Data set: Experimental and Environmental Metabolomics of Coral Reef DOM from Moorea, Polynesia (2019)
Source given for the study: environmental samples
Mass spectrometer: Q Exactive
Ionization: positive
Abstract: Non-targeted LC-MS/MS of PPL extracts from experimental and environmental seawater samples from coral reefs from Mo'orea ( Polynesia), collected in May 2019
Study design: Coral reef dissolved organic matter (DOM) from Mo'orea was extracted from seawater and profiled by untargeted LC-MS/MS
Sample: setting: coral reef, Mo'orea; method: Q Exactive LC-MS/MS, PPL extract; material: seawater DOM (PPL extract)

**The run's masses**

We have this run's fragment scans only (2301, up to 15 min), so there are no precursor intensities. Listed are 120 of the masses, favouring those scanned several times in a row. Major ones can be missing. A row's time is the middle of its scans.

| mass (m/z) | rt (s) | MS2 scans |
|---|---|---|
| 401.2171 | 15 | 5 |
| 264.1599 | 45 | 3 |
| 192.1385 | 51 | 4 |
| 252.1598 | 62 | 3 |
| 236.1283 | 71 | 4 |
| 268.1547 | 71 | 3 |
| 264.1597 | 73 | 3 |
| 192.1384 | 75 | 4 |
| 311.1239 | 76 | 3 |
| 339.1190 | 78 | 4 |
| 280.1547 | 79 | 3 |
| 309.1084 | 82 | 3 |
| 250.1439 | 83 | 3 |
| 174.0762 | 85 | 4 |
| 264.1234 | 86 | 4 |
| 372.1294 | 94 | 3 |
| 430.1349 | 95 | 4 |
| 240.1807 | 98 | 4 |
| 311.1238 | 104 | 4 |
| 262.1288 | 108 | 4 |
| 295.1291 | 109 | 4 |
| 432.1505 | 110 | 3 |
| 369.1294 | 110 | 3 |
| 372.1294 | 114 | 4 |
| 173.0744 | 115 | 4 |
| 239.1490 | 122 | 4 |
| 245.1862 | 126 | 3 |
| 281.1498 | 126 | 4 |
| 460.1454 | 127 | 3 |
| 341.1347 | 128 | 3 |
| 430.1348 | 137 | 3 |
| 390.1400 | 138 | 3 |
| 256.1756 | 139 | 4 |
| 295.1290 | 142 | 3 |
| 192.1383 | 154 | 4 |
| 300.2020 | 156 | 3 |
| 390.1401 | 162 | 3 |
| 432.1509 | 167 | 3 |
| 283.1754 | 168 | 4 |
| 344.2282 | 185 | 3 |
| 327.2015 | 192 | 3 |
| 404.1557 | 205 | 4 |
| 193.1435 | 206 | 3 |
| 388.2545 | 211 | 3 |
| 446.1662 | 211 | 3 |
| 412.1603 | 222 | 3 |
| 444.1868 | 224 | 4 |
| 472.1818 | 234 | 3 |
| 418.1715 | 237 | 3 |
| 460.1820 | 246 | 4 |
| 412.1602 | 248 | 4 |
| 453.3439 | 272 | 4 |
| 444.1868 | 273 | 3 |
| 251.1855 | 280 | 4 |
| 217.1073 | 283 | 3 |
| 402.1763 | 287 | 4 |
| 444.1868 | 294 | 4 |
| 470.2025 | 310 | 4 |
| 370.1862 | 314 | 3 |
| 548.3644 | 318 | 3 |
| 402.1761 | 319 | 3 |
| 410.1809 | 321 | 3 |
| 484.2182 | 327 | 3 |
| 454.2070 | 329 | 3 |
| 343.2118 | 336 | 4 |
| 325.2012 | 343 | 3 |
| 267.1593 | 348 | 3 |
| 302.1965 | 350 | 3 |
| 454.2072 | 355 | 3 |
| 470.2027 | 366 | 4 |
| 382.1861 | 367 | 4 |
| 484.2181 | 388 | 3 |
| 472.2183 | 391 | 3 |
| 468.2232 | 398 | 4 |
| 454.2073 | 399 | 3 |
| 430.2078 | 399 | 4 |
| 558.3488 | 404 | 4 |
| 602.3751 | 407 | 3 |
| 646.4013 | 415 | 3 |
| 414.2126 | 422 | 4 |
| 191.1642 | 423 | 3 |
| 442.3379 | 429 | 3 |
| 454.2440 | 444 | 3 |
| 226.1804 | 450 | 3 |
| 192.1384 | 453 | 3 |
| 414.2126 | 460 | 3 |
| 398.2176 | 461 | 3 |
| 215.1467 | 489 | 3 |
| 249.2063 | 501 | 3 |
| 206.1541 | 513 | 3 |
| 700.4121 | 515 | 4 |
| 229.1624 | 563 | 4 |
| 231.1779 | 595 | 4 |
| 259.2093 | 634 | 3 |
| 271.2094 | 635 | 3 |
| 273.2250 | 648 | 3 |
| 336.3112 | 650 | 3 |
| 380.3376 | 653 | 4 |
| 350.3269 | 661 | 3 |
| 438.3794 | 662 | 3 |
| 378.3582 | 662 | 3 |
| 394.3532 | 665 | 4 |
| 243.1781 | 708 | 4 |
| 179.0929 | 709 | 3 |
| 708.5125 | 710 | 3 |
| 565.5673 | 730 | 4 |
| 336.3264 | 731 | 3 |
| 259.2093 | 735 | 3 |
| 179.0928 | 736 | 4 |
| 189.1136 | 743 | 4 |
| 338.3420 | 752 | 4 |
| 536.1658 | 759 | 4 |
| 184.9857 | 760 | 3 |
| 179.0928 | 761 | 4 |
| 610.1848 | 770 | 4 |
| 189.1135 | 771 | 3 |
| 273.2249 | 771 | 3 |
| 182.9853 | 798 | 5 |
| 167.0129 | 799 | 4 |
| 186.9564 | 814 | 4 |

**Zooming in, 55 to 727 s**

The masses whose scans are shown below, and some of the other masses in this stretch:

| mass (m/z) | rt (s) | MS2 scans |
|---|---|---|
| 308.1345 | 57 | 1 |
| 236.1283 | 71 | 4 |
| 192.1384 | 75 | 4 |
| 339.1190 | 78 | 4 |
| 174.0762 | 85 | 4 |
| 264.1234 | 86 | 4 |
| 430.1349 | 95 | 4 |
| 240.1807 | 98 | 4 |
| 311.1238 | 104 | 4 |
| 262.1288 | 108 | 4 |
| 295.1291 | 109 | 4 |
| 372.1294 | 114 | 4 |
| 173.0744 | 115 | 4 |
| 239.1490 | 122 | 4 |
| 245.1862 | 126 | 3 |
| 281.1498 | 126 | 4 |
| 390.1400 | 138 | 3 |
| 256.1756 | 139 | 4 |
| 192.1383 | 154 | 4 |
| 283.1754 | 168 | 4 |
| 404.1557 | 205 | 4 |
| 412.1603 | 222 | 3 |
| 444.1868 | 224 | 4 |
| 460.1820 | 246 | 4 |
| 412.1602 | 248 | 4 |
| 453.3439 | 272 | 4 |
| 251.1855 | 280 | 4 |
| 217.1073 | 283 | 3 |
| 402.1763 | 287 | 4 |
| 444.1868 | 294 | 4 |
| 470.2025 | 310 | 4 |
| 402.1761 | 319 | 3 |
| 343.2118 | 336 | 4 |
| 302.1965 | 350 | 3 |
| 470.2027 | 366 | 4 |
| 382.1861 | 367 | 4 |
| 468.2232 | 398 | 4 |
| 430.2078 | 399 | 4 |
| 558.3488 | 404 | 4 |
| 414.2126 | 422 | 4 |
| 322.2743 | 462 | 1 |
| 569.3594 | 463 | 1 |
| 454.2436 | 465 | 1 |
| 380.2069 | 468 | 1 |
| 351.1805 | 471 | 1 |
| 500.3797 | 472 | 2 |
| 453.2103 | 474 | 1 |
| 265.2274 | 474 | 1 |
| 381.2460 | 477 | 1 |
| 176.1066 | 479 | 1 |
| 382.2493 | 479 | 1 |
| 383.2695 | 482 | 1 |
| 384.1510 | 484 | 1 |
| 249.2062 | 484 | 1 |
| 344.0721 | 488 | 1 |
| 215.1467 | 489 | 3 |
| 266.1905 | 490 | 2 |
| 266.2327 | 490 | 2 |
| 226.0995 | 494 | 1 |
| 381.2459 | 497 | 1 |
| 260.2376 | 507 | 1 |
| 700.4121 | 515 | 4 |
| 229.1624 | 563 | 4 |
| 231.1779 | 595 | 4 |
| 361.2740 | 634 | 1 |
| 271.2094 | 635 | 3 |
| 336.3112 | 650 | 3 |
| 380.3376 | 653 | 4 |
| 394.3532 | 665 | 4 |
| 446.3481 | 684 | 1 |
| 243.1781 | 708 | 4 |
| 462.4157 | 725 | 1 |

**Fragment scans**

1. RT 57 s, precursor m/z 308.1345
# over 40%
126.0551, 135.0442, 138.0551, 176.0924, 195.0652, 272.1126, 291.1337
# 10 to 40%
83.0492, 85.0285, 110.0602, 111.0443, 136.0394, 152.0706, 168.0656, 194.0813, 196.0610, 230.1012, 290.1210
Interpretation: C12H22NO8+; most likely C12H21NO8 as [M+H]+. No structure assigned. Estimated probability 0.96. Likely class: Organooxygen compounds.
Annotated peaks: 83.0492 = C5H7O+ | 85.0285 = C4H5O2+ | 110.0602 = C6H8NO+ (loss of C6H14O7) | 111.0443 = C6H7O2+ (loss of C6H15NO6) | 126.0551 = C6H8NO2+ (loss of C6H14O6) | 135.0442 = C8H7O2+ | 136.0394 = C7H6NO2+ | 138.0551 = C7H8NO2+ | 152.0706 = C8H10NO2+ | 168.0656 = C8H10NO3+ | 176.0924 = C7H14NO4+ (loss of C5H8O4) | 194.0813 = C10H12NO3+ | 195.0652 = C10H11O4+ | 196.0610 = C9H10NO4+ | 272.1126 = C12H18NO6+ (loss of 2 H2O)

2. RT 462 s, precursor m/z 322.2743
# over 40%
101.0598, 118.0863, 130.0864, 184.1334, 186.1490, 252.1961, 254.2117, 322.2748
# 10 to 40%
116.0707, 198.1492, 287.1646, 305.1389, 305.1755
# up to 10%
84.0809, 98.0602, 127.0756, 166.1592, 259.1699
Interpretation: C20H36NO2+; most likely C20H35NO2 as [M+H]+. No structure assigned. Estimated probability 0.88.
Annotated peaks: 84.0809 = C5H10N+ | 98.0602 = C5H8NO+ | 101.0598 = C5H9O2+ | 116.0707 = C5H10NO2+ | 118.0863 = C5H12NO2+ | 127.0756 = C7H11O2+ (loss of C13H25N) | 130.0864 = C6H12NO2+ (loss of C14H24) | 166.1592 = C11H20N+ (loss of C9H16O2) | 184.1334 = C10H18NO2+ (loss of C10H18) | 186.1490 = C10H20NO2+ (loss of C10H16) | 198.1492 = C11H20NO2+ (loss of C9H16) | 252.1961 = C15H26NO2+ (loss of C5H10) | 254.2117 = C15H28NO2+ (loss of C5H8) | 322.2748 = C20H36NO2+ precursor

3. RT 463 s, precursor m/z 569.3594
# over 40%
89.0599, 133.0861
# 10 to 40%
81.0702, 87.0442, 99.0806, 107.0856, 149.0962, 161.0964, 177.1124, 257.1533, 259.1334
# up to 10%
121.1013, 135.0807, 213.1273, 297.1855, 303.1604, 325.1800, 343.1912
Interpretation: By mass alone: 149.0962 C10H13O+, 135.0807 C9H11O+, 133.0861 C6H13O3+, 121.1013 C9H13+, 107.0856 C8H11+, 99.0806 C6H11O+, 89.0599 C4H9O2+, 87.0442 C4H7O2+, 81.0702 C6H9+. Commonly read as 133.0861 (polyethylene glycol unit), 89.0599 (polyethylene glycol unit), though other structures fit. Formula: undetermined. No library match.

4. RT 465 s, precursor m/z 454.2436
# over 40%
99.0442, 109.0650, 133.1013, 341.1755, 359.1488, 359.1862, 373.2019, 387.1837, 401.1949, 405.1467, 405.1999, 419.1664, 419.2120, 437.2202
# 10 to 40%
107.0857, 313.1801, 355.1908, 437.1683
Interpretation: C23H36NO8+; most likely C23H32O8 as [M+NH4]+. No structure assigned. Estimated probability 0.97.
Annotated peaks: 99.0442 = C5H7O2+ | 107.0857 = C8H11+ | 109.0650 = C7H9O+ | 133.1013 = C10H13+ | 313.1801 = C20H25O3+ | 341.1755 = C21H25O4+ | 355.1908 = C22H27O4+ | 359.1488 = C20H23O6+ | 359.1862 = C21H27O5+ | 373.2019 = C22H29O5+

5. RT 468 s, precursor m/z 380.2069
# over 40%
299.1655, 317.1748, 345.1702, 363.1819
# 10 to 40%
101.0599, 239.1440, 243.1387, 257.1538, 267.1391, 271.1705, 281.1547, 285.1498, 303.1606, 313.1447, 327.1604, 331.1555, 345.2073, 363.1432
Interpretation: C20H30NO6+; most likely C20H26O6 as [M+NH4]+. No structure assigned. Estimated probability 0.97.
Annotated peaks: 101.0599 = C5H9O2+ | 239.1440 = C17H19O+ | 243.1387 = C16H19O2+ (loss of C4H11NO4) | 257.1538 = C17H21O2+ (loss of C3H9NO4) | 267.1391 = C18H19O2+ | 271.1705 = C18H23O2+ (loss of C2H7NO4) | 281.1547 = C19H21O2+ | 285.1498 = C18H21O3+ | 299.1655 = C19H23O3+ | 313.1447 = C19H21O4+ | 317.1748 = C19H25O4+ (loss of CH5NO2) | 327.1604 = C20H23O4+ (loss of 2 H2O + NH3) | 345.1702 = C20H25O5+ (loss of H2O + NH3)

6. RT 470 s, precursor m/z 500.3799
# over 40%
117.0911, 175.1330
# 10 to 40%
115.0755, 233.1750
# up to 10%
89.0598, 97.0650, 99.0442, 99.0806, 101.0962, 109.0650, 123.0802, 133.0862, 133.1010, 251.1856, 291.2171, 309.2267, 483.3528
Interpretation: Likely PPG (8), CC(O)COC(C)COC(C)COC(C)COC(C)COC(C)COC(C)COC(C)CO (C24H50O9, [M+NH4]+). Estimated probability 0.75. Likely class: Organooxygen compounds.
Annotated peaks: 99.0806 = C6H11O+ | 115.0755 = C6H11O2+ | 117.0911 = C6H13O2+ | 175.1330 = C9H19O3+ | 233.1750 = C12H25O4+ | 483.3528 = C24H51O9+ (loss of NH3)
Possible structures for C24H50O9 [M+NH4]+ (probability): PPG (8), CC(O)COC(C)COC(C)COC(C)COC(C)COC(C)COC(C)COC(C)CO 0.75 | OCCCOCCCOCCCOCCCOCCCOCCCOCCCOCCCO 0.05 | CC(O)COC(C)COC(C)COC(C)COCC(C)OCC(C)OCC(C)OCC(C)O 0.04 | none of these 0.16

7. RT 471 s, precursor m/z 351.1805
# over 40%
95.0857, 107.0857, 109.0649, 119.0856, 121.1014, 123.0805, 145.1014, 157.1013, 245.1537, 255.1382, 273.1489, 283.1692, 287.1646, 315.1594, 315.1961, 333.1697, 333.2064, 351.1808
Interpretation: C19H27O6+; most likely C19H26O6 as [M+H]+. No structure assigned. Estimated probability 0.83.
Annotated peaks: 95.0857 = C7H11+ | 107.0857 = C8H11+ | 109.0649 = C7H9O+ | 119.0856 = C9H11+ | 121.1014 = C9H13+ | 123.0805 = C8H11O+ | 145.1014 = C11H13+ | 157.1013 = C12H13+ (loss of C7H14O6) | 245.1537 = C16H21O2+ (loss of C3H6O4) | 255.1382 = C17H19O2+ | 273.1489 = C17H21O3+ (loss of C2H6O3) | 287.1646 = C18H23O3+ (loss of CH2O2 + H2O) | 315.1594 = C19H23O4+ (loss of 2 H2O) | 333.1697 = C19H25O5+ (loss of H2O) | 351.1808 = C19H27O6+ precursor

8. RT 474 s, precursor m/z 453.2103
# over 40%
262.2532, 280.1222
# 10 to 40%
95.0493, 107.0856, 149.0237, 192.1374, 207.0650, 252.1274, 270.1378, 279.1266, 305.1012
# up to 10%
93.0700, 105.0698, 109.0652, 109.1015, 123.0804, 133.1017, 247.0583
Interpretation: Ion formula probably C21H34NaO9+. Another ion of the same compound would help confirm this. Much of the strong signal is not assigned to this ion.

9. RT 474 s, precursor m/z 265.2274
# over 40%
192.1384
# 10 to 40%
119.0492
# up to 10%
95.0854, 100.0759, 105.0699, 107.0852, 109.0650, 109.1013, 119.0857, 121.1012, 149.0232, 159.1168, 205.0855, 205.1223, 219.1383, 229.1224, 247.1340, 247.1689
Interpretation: Ion formula probably C16H29N2O+. The call may need more than this one scan. Estimated probability 0.67.
Annotated peaks: 119.0492 = C8H7O+ | 119.0857 = C9H11+ (loss of C7H18N2O) | 192.1384 = C12H18NO+ (loss of C4H11N)

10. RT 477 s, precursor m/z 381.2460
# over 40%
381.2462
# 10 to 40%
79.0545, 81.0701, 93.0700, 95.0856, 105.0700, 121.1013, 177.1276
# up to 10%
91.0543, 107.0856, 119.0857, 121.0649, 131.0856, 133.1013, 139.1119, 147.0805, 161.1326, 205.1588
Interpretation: Formula candidates: C22H37O3S+, score 0.56. Assuming C22H37O3S+: peaks explained: 205.1588 C14H21O+, 177.1276 C12H17O+, 161.1326 C12H17+, 147.0805 C10H11O+, 139.1119 C9H15O+, 133.1013 C10H13+, 131.0856 C10H11+, 121.1013 C9H13+, 121.0649 C8H9O+, 119.0857 C9H11+, 107.0856 C8H11+, 105.0700 C8H9+, 95.0856 C7H11+, 93.0700 C7H9+, 91.0543 C7H7+, 81.0701 C6H9+, 79.0545 C6H7+. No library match.

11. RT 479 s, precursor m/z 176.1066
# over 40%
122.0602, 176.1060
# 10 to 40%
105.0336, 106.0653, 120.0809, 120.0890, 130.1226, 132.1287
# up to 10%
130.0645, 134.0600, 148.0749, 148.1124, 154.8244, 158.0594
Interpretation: Ion formula probably C11H14NO+. A better scan would help confirm this. Estimated probability 0.88.
Annotated peaks: 105.0336 = C7H5O+ (loss of C4H9N) | 106.0653 = C7H8N+ (loss of C4H6O) | 120.0809 = C8H10N+ (loss of C3H4O) | 122.0602 = C7H8NO+ (loss of C4H6) | 130.0645 = C9H8N+ (loss of C2H6O) | 134.0600 = C8H8NO+ (loss of C3H6) | 148.0749 = C9H10NO+ (loss of C2H4) | 148.1124 = C10H14N+ (loss of CO) | 176.1060 = C11H14NO+ precursor

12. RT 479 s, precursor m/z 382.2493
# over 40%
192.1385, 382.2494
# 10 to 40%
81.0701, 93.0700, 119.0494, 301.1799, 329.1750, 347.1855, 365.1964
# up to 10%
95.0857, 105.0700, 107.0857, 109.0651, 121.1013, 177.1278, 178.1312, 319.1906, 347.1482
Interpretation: By mass alone: 121.1013 C9H13+, 109.0651 C7H9O+, 107.0857 C8H11+, 105.0700 C8H9+, 95.0857 C7H11+, 93.0700 C7H9+, 81.0701 C6H9+. Formula candidates: C23H32N3O2+, score 0.37. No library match.

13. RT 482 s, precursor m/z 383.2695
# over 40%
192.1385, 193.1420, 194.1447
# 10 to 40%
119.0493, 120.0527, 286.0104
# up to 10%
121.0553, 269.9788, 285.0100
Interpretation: The ion is C24H35N2O2+. Much of the strong signal is not assigned to this ion.

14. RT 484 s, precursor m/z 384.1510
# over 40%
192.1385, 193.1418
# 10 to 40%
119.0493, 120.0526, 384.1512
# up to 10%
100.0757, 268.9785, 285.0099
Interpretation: Reads as siloxane background ion. A better scan would help confirm this. Estimated probability 0.93.

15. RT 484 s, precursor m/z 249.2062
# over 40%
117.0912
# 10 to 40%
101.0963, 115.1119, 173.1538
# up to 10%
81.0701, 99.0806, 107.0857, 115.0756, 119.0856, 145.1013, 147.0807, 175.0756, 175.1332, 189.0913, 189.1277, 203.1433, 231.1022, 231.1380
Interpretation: C13H29O4+; most likely C13H28O4 as [M+H]+. No structure assigned. Estimated probability 0.90.
Annotated peaks: 81.0701 = C6H9+ | 99.0806 = C6H11O+ | 101.0963 = C6H13O+ (loss of C7H16O3) | 107.0857 = C8H11+ | 115.0756 = C6H11O2+ | 115.1119 = C7H15O+ (loss of C6H14O3) | 117.0912 = C6H13O2+ (loss of C7H16O2) | 119.0856 = C9H11+ | 173.1538 = C10H21O2+ (loss of C3H8O2) | 175.1332 = C9H19O3+ (loss of C4H10O)

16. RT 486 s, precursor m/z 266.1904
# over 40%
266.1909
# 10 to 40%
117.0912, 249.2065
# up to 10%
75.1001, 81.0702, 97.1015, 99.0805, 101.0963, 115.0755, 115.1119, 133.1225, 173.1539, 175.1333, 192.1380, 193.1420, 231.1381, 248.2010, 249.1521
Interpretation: By mass alone: 173.1539 C10H21O2+, 117.0912 C6H13O2+, 115.1119 C7H15O+, 101.0963 C6H13O+. Formula: undetermined. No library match.

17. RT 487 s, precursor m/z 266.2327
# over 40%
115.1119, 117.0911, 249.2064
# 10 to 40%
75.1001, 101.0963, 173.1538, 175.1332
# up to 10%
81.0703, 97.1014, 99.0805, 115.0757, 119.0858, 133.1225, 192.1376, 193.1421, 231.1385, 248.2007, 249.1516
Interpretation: [M+NH4]+ of C13H28O4; a weak lead is Tri(propylene glycol) butyl ether, CCCCOCC(C)OCC(C)OCC(C)O or something close to it. Estimated probability 0.55. Likely class: Organooxygen compounds.
Annotated peaks: 99.0805 = C6H11O+ | 101.0963 = C6H13O+ | 115.1119 = C7H15O+ | 117.0911 = C6H13O2+ | 133.1225 = C7H17O2+ (loss of C6H15NO2) | 173.1538 = C10H21O2+ | 249.2064 = C13H29O4+ (loss of NH3)

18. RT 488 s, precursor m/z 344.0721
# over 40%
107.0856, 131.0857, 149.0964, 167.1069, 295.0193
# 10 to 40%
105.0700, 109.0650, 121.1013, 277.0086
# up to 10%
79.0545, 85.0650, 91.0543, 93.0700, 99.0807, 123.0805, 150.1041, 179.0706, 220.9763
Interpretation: By mass alone: 131.0857 C10H11+, 123.0805 C8H11O+, 121.1013 C9H13+, 109.0650 C7H9O+, 107.0856 C8H11+, 105.0700 C8H9+, 99.0807 C6H11O+, 93.0700 C7H9+, 91.0543 C7H7+, 85.0650 C5H9O+, 79.0545 C6H7+. Formula candidates: C15H19ClNO4S+, score 0.10. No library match.

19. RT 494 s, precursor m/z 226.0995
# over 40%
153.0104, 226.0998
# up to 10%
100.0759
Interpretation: The ion is C12H17ClNO+. Estimated probability 1.00. Likely class: Benzene and substituted derivatives.
Annotated peaks: 153.0104 = C8H6ClO+ (loss of C4H11N) | 226.0998 = C12H17ClNO+ precursor

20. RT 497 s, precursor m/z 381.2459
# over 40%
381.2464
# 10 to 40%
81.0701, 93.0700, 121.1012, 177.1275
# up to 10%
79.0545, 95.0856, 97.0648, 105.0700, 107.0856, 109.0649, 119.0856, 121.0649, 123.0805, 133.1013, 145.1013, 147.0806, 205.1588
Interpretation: Formula candidates: C22H37O3S+, score 0.57. Assuming C22H37O3S+: assigned product ions: 205.1588 C14H21O+, 177.1275 C12H17O+, 147.0806 C10H11O+, 145.1013 C11H13+, 133.1013 C10H13+, 123.0805 C8H11O+, 121.1012 C9H13+, 121.0649 C8H9O+, 119.0856 C9H11+, 109.0649 C7H9O+, 107.0856 C8H11+, 105.0700 C8H9+, 97.0648 C6H9O+, 95.0856 C7H11+, 93.0700 C7H9+, 81.0701 C6H9+, 79.0545 C6H7+. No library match.

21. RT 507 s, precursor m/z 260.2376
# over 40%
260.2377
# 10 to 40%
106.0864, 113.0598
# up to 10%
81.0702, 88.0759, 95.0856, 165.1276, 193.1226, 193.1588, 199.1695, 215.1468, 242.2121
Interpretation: Ion formula probably C18H30N+. Another ion of the same compound would help confirm this.

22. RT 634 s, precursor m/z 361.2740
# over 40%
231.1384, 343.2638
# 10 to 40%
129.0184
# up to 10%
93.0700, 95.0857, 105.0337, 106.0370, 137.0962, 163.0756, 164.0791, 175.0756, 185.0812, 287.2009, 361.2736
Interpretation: The ion is C23H37O3+. Estimated probability 0.99.
Annotated peaks: 163.0756 = C10H11O2+ (loss of C13H26O) | 175.0756 = C11H11O2+ (loss of C12H26O) | 231.1384 = C15H19O2+ (loss of C8H18O) | 287.2009 = C19H27O2+ (loss of C4H10O) | 343.2638 = C23H35O2+ (loss of H2O) | 361.2736 = C23H37O3+ precursor

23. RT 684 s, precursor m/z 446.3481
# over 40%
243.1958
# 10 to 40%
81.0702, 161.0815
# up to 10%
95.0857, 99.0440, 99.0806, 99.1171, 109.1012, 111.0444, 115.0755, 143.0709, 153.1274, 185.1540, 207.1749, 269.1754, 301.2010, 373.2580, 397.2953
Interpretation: C24H48NO6+; most likely C24H44O6 as [M+NH4]+. No structure assigned. Estimated probability 0.77.
Annotated peaks: 81.0702 = C6H9+ | 95.0857 = C7H11+ | 99.0440 = C5H7O2+ | 99.0806 = C6H11O+ | 109.1012 = C8H13+ | 111.0444 = C6H7O2+ | 115.0755 = C6H11O2+ | 143.0709 = C7H11O3+ | 153.1274 = C10H17O+ | 161.0815 = C7H13O4+ | 185.1540 = C11H21O2+ | 207.1749 = C14H23O+ | 243.1958 = C14H27O3+ | 301.2010 = C16H29O5+ (loss of C8H19NO) | 397.2953 = C23H41O5+

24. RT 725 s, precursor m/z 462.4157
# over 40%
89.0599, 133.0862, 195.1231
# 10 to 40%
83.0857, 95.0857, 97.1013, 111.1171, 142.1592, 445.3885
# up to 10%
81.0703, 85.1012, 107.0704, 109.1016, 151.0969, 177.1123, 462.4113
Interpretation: The ion is C26H56NO5+. Estimated probability 1.00. Likely class: Organooxygen compounds.
Annotated peaks: 81.0703 = C6H9+ | 83.0857 = C6H11+ | 85.1012 = C6H13+ | 95.0857 = C7H11+ | 97.1013 = C7H13+ | 107.0704 = C4H11O3+ | 109.1016 = C8H13+ | 111.1171 = C8H15+ | 151.0969 = C6H15O4+ | 195.1231 = C8H19O5+ | 445.3885 = C26H53O5+ (loss of NH3) | 462.4113 = C26H56NO5+ precursor

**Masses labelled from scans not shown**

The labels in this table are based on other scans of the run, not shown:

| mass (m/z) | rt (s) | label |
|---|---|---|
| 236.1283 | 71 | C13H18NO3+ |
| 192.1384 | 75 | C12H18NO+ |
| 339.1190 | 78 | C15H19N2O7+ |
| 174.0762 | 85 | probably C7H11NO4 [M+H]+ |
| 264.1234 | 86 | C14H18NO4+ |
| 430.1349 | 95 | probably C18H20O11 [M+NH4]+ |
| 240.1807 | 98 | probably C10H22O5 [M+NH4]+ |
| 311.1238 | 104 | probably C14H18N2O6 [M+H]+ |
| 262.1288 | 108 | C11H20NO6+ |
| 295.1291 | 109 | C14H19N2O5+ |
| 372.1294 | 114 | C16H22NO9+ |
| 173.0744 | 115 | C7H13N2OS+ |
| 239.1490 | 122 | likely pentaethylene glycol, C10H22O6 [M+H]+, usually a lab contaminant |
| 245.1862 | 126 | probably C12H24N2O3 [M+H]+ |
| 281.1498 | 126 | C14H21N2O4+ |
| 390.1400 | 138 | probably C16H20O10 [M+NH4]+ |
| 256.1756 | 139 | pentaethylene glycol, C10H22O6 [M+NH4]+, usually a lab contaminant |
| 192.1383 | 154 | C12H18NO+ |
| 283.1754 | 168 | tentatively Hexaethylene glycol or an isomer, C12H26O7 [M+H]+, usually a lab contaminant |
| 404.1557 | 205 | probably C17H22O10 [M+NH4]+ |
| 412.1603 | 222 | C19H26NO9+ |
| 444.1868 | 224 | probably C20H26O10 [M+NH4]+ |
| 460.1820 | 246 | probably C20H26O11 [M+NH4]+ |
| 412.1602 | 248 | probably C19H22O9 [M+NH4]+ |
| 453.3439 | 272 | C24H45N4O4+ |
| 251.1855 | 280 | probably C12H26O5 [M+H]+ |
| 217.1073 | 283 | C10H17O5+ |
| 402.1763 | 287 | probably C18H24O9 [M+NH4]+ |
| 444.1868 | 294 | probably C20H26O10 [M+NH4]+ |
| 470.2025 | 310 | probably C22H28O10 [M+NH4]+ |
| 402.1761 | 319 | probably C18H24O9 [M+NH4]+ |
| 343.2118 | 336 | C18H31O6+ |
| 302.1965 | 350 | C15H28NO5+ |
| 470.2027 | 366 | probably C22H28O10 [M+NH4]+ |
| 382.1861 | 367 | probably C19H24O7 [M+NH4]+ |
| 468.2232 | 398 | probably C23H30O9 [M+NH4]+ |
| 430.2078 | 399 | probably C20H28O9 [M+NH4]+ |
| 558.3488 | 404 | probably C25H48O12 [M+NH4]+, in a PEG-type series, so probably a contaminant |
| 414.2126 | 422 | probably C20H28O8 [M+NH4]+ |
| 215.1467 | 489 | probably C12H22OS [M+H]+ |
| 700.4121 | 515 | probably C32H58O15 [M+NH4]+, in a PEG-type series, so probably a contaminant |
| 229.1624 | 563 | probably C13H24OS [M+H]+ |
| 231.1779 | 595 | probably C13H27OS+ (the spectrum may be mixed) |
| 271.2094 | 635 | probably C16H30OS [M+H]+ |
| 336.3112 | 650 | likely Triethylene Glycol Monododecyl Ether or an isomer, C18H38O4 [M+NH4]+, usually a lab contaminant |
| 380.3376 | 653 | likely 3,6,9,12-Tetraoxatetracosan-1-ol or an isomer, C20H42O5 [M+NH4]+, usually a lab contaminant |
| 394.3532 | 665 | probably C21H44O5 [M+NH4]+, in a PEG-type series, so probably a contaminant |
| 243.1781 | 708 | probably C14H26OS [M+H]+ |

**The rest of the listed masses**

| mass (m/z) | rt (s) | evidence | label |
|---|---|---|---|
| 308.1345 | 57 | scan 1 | probably C12H21NO8 [M+H]+ |
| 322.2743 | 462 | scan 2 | probably C20H35NO2 [M+H]+ |
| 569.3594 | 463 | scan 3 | not assigned |
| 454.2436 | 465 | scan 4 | probably C23H32O8 [M+NH4]+ |
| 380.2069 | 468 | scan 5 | probably C20H26O6 [M+NH4]+ |
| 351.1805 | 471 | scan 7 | probably C19H26O6 [M+H]+ |
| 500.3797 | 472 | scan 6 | likely PPG (8), C24H50O9 [M+NH4]+, usually a lab contaminant |
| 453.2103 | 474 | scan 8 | tentatively C21H34NaO9+ (the spectrum may be mixed) |
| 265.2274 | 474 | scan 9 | tentatively C16H29N2O+ |
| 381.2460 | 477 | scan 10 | not assigned |
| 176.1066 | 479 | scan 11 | tentatively C11H14NO+ |
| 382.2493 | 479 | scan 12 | not assigned |
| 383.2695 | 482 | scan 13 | probably C24H35N2O2+ (the spectrum may be mixed) |
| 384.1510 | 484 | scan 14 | probably a siloxane background ion |
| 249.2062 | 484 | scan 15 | probably C13H28O4 [M+H]+ |
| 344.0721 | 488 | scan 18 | not assigned |
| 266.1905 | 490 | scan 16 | not assigned |
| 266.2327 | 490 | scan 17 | tentatively Tri(propylene glycol) butyl ether or an isomer, C13H28O4 [M+NH4]+, usually a lab contaminant |
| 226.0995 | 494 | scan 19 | C12H17ClNO+ |
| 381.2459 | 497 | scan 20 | not assigned |
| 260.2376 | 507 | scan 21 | tentatively C18H30N+ |
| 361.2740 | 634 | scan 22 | C23H37O3+ |
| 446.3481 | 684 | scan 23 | probably C24H44O6 [M+NH4]+ |
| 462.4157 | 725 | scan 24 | C26H56NO5+ |